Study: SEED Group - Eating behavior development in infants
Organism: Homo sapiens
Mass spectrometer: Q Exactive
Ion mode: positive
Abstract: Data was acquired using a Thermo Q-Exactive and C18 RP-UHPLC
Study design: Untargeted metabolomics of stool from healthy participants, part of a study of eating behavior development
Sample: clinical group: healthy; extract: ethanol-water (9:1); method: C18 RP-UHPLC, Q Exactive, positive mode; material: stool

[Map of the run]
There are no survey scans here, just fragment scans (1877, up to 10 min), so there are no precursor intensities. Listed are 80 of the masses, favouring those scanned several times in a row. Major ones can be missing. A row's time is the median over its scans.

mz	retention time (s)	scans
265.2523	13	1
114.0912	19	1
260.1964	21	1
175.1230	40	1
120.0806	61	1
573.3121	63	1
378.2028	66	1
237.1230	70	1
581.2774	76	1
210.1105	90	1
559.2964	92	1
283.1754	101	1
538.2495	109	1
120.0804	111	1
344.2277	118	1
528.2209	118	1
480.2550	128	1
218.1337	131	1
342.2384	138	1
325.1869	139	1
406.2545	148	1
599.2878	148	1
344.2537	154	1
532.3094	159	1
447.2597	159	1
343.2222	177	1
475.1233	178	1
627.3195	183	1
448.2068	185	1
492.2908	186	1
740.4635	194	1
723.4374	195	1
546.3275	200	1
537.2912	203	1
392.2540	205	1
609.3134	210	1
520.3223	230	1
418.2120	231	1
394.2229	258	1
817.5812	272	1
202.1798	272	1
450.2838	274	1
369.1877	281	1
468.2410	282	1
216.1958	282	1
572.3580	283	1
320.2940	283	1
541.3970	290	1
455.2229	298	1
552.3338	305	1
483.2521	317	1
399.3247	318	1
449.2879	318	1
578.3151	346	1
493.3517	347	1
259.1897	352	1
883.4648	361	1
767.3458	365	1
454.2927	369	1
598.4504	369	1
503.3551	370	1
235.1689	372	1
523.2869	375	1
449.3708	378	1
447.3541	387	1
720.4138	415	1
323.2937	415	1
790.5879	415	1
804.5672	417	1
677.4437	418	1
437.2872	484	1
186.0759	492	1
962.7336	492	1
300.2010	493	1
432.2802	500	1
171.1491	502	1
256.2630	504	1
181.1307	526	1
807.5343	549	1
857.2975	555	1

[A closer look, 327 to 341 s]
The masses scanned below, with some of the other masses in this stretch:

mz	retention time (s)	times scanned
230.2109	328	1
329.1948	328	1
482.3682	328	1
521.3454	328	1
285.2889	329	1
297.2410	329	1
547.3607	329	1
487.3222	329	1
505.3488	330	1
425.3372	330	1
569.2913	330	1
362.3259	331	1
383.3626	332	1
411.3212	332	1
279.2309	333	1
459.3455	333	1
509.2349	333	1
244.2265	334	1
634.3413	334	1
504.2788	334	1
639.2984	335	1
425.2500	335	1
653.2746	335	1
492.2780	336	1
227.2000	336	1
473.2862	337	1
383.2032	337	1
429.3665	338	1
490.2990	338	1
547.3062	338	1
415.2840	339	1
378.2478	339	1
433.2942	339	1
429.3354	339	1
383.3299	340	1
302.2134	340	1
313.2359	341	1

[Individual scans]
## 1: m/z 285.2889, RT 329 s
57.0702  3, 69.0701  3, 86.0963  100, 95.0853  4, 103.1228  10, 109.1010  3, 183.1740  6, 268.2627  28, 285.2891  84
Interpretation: C17H37N2O+; most likely C17H36N2O as [M+H]+. No structure assigned. Confidence 0.99. Likely class: Fatty Acyls.
Structure candidates for C17H36N2O [M+H]+, most likely first:
  0.09 N-(5-aminopentyl)dodecanamide, CCCCCCCCCCCC(=O)NCCCCCN (in silico)
  0.05 7-amino-N-decylheptanamide, CCCCCCCCCCNC(=O)CCCCCCN
  0.03 N-(6-aminohexyl)undecanamide, CCCCCCCCCCC(=O)NCCCCCCN
  0.83 something else
Peak assignments:
  86.0963 C5H12N+ (loss of C12H25NO)
  103.1228 C5H15N2+ (loss of C12H22O)
  183.1740 C12H23O+ (loss of C5H14N2)
  268.2627 C17H34NO+ (loss of NH3)
  285.2891 C17H37N2O+ (precursor)

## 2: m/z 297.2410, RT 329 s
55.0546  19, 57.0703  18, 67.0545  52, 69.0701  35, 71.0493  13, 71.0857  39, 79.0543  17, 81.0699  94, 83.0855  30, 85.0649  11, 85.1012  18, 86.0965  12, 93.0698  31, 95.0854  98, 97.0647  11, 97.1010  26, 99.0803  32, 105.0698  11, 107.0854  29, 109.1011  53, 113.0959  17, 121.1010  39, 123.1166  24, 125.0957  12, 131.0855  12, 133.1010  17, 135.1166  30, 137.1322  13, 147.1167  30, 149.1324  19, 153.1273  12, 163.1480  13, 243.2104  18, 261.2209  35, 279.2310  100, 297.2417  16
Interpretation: FA 18:1;O2, C18H34O4, [M+H-H2O]+ (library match).
Peak assignments:
  55.0546 C4H7+
  57.0703 C4H9+
  67.0545 C5H7+
  69.0701 C5H9+
  71.0857 C5H11+
  79.0543 C6H7+
  81.0699 C6H9+
  83.0855 C6H11+
  85.1012 C6H13+
  93.0698 C7H9+
  95.0854 C7H11+
  97.1010 C7H13+
  99.0803 C6H11O+ (loss of C12H22O2)
  105.0698 C8H9+
  107.0854 C8H11+ (loss of C10H22O3)
  109.1011 C8H13+ (loss of C10H20O3)
  113.0959 C7H13O+ (loss of C11H20O2)
  121.1010 C9H13+ (loss of C9H20O3)
  123.1166 C9H15+ (loss of C9H18O3)
  131.0855 C10H11+
  133.1010 C10H13+
  135.1166 C10H15+ (loss of C8H18O3)
  137.1322 C10H17+ (loss of C8H16O3)
  147.1167 C11H15+
  149.1324 C11H17+ (loss of C7H16O3)
  153.1273 C10H17O+ (loss of C8H16O2)
  163.1480 C12H19+ (loss of C6H14O3)
  243.2104 C18H27+ (loss of 3 H2O)
  261.2209 C18H29O+ (loss of 2 H2O)
  279.2310 C18H31O2+ (loss of H2O)
  297.2417 C18H33O3+ (precursor)

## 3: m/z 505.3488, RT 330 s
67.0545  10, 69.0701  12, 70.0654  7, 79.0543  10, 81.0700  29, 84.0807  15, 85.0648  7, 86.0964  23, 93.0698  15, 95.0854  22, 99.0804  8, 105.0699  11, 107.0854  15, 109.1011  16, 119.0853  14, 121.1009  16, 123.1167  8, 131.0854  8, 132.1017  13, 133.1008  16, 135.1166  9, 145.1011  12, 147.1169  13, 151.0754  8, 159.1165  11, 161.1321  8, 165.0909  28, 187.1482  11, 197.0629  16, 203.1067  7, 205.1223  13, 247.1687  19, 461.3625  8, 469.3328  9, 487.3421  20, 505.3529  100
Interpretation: Fragments with one fitting formula: 161.1321 C12H17+, 159.1165 C12H15+, 147.1169 C11H15+, 145.1011 C11H13+, 135.1166 C10H15+, 133.1008 C10H13+, 132.1017 C6H14NO2+, 131.0854 C10H11+, 123.1167 C9H15+, 121.1009 C9H13+, 119.0853 C9H11+, 109.1011 C8H13+, 107.0854 C8H11+, 105.0699 C8H9+, 99.0804 C6H11O+, 95.0854 C7H11+, 93.0698 C7H9+, 86.0964 C5H12N+, 85.0648 C5H9O+, 84.0807 C5H10N+, 81.0700 C6H9+, 79.0543 C6H7+, 70.0654 C4H8N+, 69.0701 C5H9+, 67.0545 C5H7+. Ranked ion formulas (unconfirmed): C25H49N2O8+ 0.25.

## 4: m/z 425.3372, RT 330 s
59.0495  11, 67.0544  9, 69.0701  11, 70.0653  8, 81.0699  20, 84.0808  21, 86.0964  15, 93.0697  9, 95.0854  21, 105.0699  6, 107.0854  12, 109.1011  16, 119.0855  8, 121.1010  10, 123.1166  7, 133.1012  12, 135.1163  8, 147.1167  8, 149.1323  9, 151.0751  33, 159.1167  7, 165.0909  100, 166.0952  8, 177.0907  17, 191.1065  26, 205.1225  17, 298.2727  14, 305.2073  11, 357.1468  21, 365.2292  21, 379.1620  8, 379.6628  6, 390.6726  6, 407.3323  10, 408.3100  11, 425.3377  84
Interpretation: Tentative composition C24H45N2O4+. Confidence 0.57.
Peak assignments:
  59.0495 C3H7O+
  67.0544 C5H7+
  69.0701 C5H9+
  70.0653 C4H8N+
  81.0699 C6H9+
  84.0808 C5H10N+
  86.0964 C5H12N+
  93.0697 C7H9+
  95.0854 C7H11+
  105.0699 C8H9+
  107.0854 C8H11+
  109.1011 C8H13+
  119.0855 C9H11+
  121.1010 C9H13+
  123.1166 C9H15+
  133.1012 C10H13+
  135.1163 C10H15+
  147.1167 C11H15+
  149.1323 C11H17+
  151.0751 C9H11O2+
  159.1167 C12H15+
  165.0909 C10H13O2+
  177.0907 C11H13O2+
  191.1065 C12H15O2+
  205.1225 C13H17O2+
  298.2727 C18H36NO2+ (loss of C6H9NO2)
  408.3100 C24H42NO4+ (loss of NH3)
  425.3377 C24H45N2O4+ (precursor)

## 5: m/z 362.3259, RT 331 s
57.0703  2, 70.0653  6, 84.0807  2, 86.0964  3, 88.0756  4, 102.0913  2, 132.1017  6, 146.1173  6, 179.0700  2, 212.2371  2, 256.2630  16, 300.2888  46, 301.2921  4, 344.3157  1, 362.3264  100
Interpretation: The ion is C20H44NO4+. Confidence 1.00. Likely class: Organonitrogen compounds.
Peak assignments:
  70.0653 C4H8N+
  84.0807 C5H10N+
  86.0964 C5H12N+
  88.0756 C4H10NO+
  132.1017 C6H14NO2+
  146.1173 C7H16NO2+
  256.2630 C16H34NO+ (loss of C4H10O3)
  300.2888 C18H38NO2+ (loss of C2H6O2)
  362.3264 C20H44NO4+ (precursor)

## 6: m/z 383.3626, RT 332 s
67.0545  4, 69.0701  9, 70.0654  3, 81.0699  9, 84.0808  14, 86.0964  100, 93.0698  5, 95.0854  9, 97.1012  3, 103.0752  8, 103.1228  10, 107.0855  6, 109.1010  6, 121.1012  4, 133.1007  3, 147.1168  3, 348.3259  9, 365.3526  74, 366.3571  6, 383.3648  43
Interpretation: C23H47N2O2+; most likely C23H46N2O2 as [M+H]+. No structure assigned. Confidence 0.96. Likely class: Fatty Acyls.
Peak assignments:
  67.0545 C5H7+
  69.0701 C5H9+
  81.0699 C6H9+
  84.0808 C5H10N+
  86.0964 C5H12N+
  93.0698 C7H9+
  95.0854 C7H11+
  103.0752 C5H11O2+
  103.1228 C5H15N2+
  107.0855 C8H11+
  109.1010 C8H13+
  348.3259 C23H42NO+ (loss of H2O + NH3)
  365.3526 C23H45N2O+ (loss of H2O)
  383.3648 C23H47N2O2+ (precursor)

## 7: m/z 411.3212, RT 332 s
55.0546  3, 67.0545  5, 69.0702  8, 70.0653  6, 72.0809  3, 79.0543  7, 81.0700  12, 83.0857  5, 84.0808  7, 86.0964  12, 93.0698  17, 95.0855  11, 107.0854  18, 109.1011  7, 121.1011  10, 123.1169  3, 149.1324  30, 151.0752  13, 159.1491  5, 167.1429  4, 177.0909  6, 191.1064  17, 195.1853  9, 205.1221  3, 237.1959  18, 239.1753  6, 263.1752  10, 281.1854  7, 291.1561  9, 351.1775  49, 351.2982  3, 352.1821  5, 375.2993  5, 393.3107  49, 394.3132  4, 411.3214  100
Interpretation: Tentative composition C23H43N2O4+. Confidence 0.80.
Peak assignments:
  55.0546 C4H7+
  67.0545 C5H7+
  69.0702 C5H9+
  70.0653 C4H8N+
  72.0809 C4H10N+
  79.0543 C6H7+
  81.0700 C6H9+
  83.0857 C6H11+
  84.0808 C5H10N+
  86.0964 C5H12N+
  93.0698 C7H9+
  95.0855 C7H11+
  107.0854 C8H11+
  109.1011 C8H13+
  121.1011 C9H13+
  123.1169 C9H15+
  149.1324 C11H17+
  151.0752 C9H11O2+
  159.1491 C8H19N2O+
  167.1429 C11H19O+
  177.0909 C11H13O2+
  191.1064 C12H15O2+
  195.1853 C12H23N2+
  205.1221 C13H17O2+
  237.1959 C14H25N2O+ (loss of C9H18O3)
  239.1753 C13H23N2O2+ (loss of C10H20O2)
  281.1854 C15H25N2O3+ (loss of C8H18O)
  375.2993 C23H39N2O2+ (loss of 2 H2O)
  393.3107 C23H41N2O3+ (loss of H2O)
  411.3214 C23H43N2O4+ (precursor)

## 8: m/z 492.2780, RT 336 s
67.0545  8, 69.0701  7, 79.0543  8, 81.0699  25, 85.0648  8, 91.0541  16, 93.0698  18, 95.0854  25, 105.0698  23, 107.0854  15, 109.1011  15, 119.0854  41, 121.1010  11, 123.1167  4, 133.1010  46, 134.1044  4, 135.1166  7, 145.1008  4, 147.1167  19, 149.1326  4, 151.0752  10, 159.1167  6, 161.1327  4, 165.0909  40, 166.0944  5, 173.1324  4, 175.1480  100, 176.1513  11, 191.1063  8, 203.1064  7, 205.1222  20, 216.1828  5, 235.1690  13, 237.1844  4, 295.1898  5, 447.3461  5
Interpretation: C23H42NO10+; most likely C23H38O10 as [M+NH4]+. No structure assigned. Confidence 0.94. Likely class: Carboxylic acids and derivatives.
Peak assignments:
  67.0545 C5H7+
  69.0701 C5H9+
  79.0543 C6H7+
  81.0699 C6H9+
  85.0648 C5H9O+
  91.0541 C7H7+
  93.0698 C7H9+
  95.0854 C7H11+
  105.0698 C8H9+
  107.0854 C8H11+
  109.1011 C8H13+
  119.0854 C9H11+
  121.1010 C9H13+
  123.1167 C9H15+
  133.1010 C10H13+
  135.1166 C10H15+
  145.1008 C11H13+
  147.1167 C11H15+
  149.1326 C11H17+
  151.0752 C9H11O2+
  159.1167 C12H15+
  165.0909 C10H13O2+
  175.1480 C13H19+
  191.1063 C12H15O2+
  203.1064 C13H15O2+
  205.1222 C13H17O2+
  235.1690 C15H23O2+
  237.1844 C15H25O2+
  295.1898 C17H27O4+ (loss of C6H15NO6)

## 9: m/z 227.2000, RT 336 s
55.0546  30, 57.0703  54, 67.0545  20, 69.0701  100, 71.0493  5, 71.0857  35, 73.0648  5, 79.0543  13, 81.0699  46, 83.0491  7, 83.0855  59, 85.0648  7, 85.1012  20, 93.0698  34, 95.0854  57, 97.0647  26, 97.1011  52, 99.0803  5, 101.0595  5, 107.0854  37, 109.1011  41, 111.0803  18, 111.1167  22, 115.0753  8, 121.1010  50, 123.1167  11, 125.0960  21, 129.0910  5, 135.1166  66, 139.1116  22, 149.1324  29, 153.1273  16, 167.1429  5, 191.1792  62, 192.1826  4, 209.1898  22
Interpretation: The ion is C14H27O2+. Confidence 1.00.
Peak assignments:
  55.0546 C4H7+ (loss of C10H20O2)
  57.0703 C4H9+ (loss of C10H18O2)
  67.0545 C5H7+ (loss of C9H20O2)
  69.0701 C5H9+ (loss of C9H18O2)
  71.0493 C4H7O+ (loss of C10H20O)
  71.0857 C5H11+ (loss of C9H16O2)
  73.0648 C4H9O+ (loss of C10H18O)
  79.0543 C6H7+
  81.0699 C6H9+ (loss of C8H18O2)
  83.0491 C5H7O+ (loss of C9H20O)
  83.0855 C6H11+ (loss of C8H16O2)
  85.0648 C5H9O+ (loss of C9H18O)
  85.1012 C6H13+ (loss of C8H14O2)
  93.0698 C7H9+
  95.0854 C7H11+ (loss of C7H16O2)
  97.0647 C6H9O+ (loss of C8H18O)
  97.1011 C7H13+ (loss of C7H14O2)
  99.0803 C6H11O+ (loss of C8H16O)
  101.0595 C5H9O2+ (loss of C9H18)
  107.0854 C8H11+
  109.1011 C8H13+ (loss of C6H14O2)
  111.0803 C7H11O+ (loss of C7H16O)
  111.1167 C8H15+ (loss of C6H12O2)
  115.0753 C6H11O2+ (loss of C8H16)
  121.1010 C9H13+
  123.1167 C9H15+ (loss of C5H12O2)
  125.0960 C8H13O+ (loss of C6H14O)
  129.0910 C7H13O2+ (loss of C7H14)
  139.1116 C9H15O+ (loss of C5H12O)
  149.1324 C11H17+
  153.1273 C10H17O+ (loss of C4H10O)
  167.1429 C11H19O+ (loss of C3H8O)
  191.1792 C14H23+ (loss of 2 H2O)
  209.1898 C14H25O+ (loss of H2O)

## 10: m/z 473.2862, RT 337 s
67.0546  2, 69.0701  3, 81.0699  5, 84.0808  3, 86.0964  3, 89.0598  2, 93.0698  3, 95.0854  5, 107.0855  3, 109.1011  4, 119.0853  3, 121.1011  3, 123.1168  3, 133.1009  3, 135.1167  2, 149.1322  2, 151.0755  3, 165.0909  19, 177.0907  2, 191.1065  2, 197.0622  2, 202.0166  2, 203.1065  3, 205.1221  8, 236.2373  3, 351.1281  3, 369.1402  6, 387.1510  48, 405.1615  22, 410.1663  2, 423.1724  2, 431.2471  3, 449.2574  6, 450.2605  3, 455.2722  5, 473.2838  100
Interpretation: Fragments with one fitting formula: 135.1167 C10H15+, 133.1009 C10H13+, 123.1168 C9H15+, 121.1011 C9H13+, 119.0853 C9H11+, 109.1011 C8H13+, 107.0855 C8H11+, 95.0854 C7H11+, 93.0698 C7H9+, 86.0964 C5H12N+, 84.0808 C5H10N+, 81.0699 C6H9+, 69.0701 C5H9+.

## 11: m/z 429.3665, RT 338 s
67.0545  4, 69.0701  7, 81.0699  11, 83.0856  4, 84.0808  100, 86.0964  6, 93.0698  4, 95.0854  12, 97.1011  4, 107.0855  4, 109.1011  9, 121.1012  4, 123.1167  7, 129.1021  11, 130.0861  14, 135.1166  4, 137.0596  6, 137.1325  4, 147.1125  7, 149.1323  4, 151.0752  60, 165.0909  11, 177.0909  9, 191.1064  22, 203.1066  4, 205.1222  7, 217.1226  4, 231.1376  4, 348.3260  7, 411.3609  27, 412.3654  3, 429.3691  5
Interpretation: C24H49N2O4+; most likely C24H48N2O4 as [M+H]+. No structure assigned. Confidence 0.95.
Structure candidates for C24H48N2O4 [M+H]+, most likely first:
  0.23 6-amino-2-(12-hydroxyoctadecanoylamino)hexanoic acid, CCCCCCC(O)CCCCCCCCCCC(=O)NC(CCCCN)C(=O)O
  0.05 CCCCCCCCCCCCCCCC(O)CC(=O)NC(CCCCN)C(=O)O (in silico)
  0.72 something else
Peak assignments:
  67.0545 C5H7+
  69.0701 C5H9+
  81.0699 C6H9+
  83.0856 C6H11+
  84.0808 C5H10N+
  86.0964 C5H12N+
  95.0854 C7H11+
  107.0855 C8H11+
  109.1011 C8H13+
  121.1012 C9H13+
  123.1167 C9H15+
  129.1021 C6H13N2O+
  130.0861 C6H12NO2+
  135.1166 C10H15+
  137.0596 C8H9O2+
  137.1325 C10H17+
  147.1125 C6H15N2O2+
  151.0752 C9H11O2+
  165.0909 C10H13O2+
  177.0909 C11H13O2+
  191.1064 C12H15O2+
  203.1066 C13H15O2+
  205.1222 C13H17O2+
  348.3260 C23H42NO+
  429.3691 C24H49N2O4+ (precursor)

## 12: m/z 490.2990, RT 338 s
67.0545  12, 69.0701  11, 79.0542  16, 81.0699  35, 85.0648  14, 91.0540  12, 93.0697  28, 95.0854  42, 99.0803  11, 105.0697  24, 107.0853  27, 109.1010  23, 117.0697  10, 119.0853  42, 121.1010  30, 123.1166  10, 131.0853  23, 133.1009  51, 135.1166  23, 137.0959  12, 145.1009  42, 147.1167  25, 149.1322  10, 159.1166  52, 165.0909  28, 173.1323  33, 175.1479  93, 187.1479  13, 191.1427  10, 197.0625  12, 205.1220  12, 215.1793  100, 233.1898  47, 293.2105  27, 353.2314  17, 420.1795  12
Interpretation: C24H44NO9+; most likely C24H40O9 as [M+NH4]+. No structure assigned. Confidence 0.96.
Peak assignments:
  67.0545 C5H7+
  69.0701 C5H9+
  79.0542 C6H7+
  81.0699 C6H9+
  85.0648 C5H9O+
  91.0540 C7H7+
  93.0697 C7H9+
  95.0854 C7H11+
  99.0803 C6H11O+
  105.0697 C8H9+
  107.0853 C8H11+
  109.1010 C8H13+
  117.0697 C9H9+
  119.0853 C9H11+
  121.1010 C9H13+
  123.1166 C9H15+
  131.0853 C10H11+
  133.1009 C10H13+
  135.1166 C10H15+
  137.0959 C9H13O+
  145.1009 C11H13+
  147.1167 C11H15+
  149.1322 C11H17+
  159.1166 C12H15+
  165.0909 C10H13O2+
  173.1323 C13H17+
  175.1479 C13H19+
  187.1479 C14H19+
  191.1427 C13H19O+
  205.1220 C13H17O2+
  215.1793 C16H23+
  233.1898 C16H25O+
  293.2105 C18H29O3+ (loss of C6H15NO6)
  353.2314 C20H33O5+ (loss of C4H11NO4)

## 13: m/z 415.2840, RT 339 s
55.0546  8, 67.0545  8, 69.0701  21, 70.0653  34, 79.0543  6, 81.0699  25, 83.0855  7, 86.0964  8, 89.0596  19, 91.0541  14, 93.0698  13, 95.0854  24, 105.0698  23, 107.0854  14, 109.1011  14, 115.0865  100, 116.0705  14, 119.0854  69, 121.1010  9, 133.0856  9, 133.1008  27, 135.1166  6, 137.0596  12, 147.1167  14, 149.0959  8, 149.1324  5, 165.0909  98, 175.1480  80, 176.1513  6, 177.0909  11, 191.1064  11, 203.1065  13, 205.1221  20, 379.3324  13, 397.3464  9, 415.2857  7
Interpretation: Fragments with one fitting formula: 149.1324 C11H17+, 147.1167 C11H15+, 135.1166 C10H15+, 133.1008 C10H13+, 121.1010 C9H13+, 119.0854 C9H11+, 116.0705 C5H10NO2+, 115.0865 C5H11N2O+, 109.1011 C8H13+, 107.0854 C8H11+, 105.0698 C8H9+, 95.0854 C7H11+, 93.0698 C7H9+, 91.0541 C7H7+, 89.0596 C4H9O2+, 86.0964 C5H12N+, 83.0855 C6H11+, 81.0699 C6H9+, 79.0543 C6H7+, 70.0653 C4H8N+, 69.0701 C5H9+, 67.0545 C5H7+, 55.0546 C4H7+.

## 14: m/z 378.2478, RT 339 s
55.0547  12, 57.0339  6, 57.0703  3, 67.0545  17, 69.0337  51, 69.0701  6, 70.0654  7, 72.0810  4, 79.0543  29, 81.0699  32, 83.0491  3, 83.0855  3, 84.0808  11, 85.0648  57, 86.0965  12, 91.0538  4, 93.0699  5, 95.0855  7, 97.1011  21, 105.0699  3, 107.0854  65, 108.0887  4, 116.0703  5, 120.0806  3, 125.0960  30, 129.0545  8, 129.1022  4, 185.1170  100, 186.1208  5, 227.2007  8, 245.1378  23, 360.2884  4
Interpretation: C18H36NO7+; most likely C18H32O7 as [M+NH4]+. No structure assigned. Confidence 0.98.
Peak assignments:
  55.0547 C4H7+
  57.0339 C3H5O+
  67.0545 C5H7+
  69.0337 C4H5O+
  69.0701 C5H9+
  79.0543 C6H7+
  81.0699 C6H9+
  85.0648 C5H9O+
  93.0699 C7H9+
  95.0855 C7H11+
  97.1011 C7H13+
  107.0854 C8H11+
  125.0960 C8H13O+
  129.0545 C6H9O3+
  185.1170 C10H17O3+ (loss of C8H19NO4)
  227.2007 C14H27O2+ (loss of C4H9NO5)
  245.1378 C12H21O5+ (loss of C6H15NO2)

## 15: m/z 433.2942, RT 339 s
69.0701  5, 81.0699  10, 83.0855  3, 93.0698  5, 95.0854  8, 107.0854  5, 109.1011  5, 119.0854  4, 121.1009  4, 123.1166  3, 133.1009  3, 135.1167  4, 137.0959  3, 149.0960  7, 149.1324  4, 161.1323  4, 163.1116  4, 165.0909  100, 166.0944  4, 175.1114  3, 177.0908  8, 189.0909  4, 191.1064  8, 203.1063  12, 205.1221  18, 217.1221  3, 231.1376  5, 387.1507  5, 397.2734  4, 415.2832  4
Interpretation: The ion is C26H41O5+. Confidence 0.99.
Peak assignments:
  69.0701 C5H9+
  81.0699 C6H9+
  93.0698 C7H9+
  95.0854 C7H11+
  107.0854 C8H11+
  109.1011 C8H13+
  119.0854 C9H11+
  121.1009 C9H13+
  149.0960 C10H13O+
  161.1323 C12H17+
  165.0909 C10H13O2+
  177.0908 C11H13O2+
  191.1064 C12H15O2+
  203.1063 C13H15O2+
  205.1221 C13H17O2+
  231.1376 C15H19O2+
  397.2734 C26H37O3+ (loss of 2 H2O)
  415.2832 C26H39O4+ (loss of H2O)

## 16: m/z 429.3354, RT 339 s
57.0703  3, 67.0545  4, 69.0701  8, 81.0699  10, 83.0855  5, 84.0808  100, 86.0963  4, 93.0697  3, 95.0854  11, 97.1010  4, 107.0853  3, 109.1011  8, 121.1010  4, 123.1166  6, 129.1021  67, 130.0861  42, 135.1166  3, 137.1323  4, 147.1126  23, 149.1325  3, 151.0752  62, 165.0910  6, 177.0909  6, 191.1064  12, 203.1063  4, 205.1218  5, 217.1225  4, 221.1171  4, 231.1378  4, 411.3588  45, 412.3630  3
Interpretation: Fragments with one fitting formula: 147.1126 C6H15N2O2+, 130.0861 C6H12NO2+, 129.1021 C6H13N2O+, 123.1166 C9H15+, 109.1011 C8H13+, 95.0854 C7H11+, 84.0808 C5H10N+, 83.0855 C6H11+, 81.0699 C6H9+, 69.0701 C5H9+.

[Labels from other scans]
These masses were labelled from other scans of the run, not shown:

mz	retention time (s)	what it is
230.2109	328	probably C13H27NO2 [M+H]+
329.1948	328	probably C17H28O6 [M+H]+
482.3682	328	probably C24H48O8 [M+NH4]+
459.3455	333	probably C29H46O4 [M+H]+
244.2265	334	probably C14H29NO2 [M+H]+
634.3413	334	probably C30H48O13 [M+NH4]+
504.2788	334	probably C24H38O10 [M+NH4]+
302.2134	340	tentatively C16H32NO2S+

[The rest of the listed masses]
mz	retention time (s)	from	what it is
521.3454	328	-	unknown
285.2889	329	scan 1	probably C17H36N2O [M+H]+
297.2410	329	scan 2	putatively FA 18:1;O2, C18H34O4 [M+H-H2O]+
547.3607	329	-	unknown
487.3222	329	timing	probably [M+Na]+ of the molecule that gives 482.3682 (C24H48O8)
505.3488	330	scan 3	unknown
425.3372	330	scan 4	tentatively C24H45N2O4+
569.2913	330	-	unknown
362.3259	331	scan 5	C20H44NO4+
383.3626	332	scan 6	probably C23H46N2O2 [M+H]+
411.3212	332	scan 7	tentatively C23H43N2O4+
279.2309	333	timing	probably [M+H-2H2O]+ of the molecule that gives 297.2410 (putatively FA 18:1;O2)
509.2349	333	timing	probably [M+Na]+ of the molecule that gives 504.2788 (C24H38O10)
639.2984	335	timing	probably [M+Na]+ of the molecule that gives 634.3413 (C30H48O13)
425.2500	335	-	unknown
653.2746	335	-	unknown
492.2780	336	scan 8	probably C23H38O10 [M+NH4]+
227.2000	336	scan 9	C14H27O2+
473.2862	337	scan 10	unknown
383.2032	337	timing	probably [M+Na]+ of the molecule that gives 378.2478 (C18H32O7)
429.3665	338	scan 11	probably C24H48N2O4 [M+H]+
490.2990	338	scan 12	probably C24H40O9 [M+NH4]+
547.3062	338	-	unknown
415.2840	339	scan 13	unknown
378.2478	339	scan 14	probably C18H32O7 [M+NH4]+
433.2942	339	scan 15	C26H41O5+
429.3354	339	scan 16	unknown
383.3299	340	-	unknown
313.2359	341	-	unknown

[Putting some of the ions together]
- At 328 s, 2 masses probably come from one molecule, C24H48O8: 482.3682 [M+NH4]+ and 487.3222 [M+Na]+.
- At 329 s, 2 masses probably come from one molecule, putatively FA 18:1;O2 (C18H34O4): 297.2410 [M+H-H2O]+ and 279.2309 [M+H-2H2O]+.
- At 334 s, 2 masses probably come from one molecule, C30H48O13: 634.3413 [M+NH4]+ and 639.2984 [M+Na]+.
- At 334 s, 2 masses probably come from one molecule, C24H38O10: 504.2788 [M+NH4]+ and 509.2349 [M+Na]+.
- At 339 s, 2 masses probably come from one molecule, C18H32O7: 378.2478 [M+NH4]+ and 383.2032 [M+Na]+.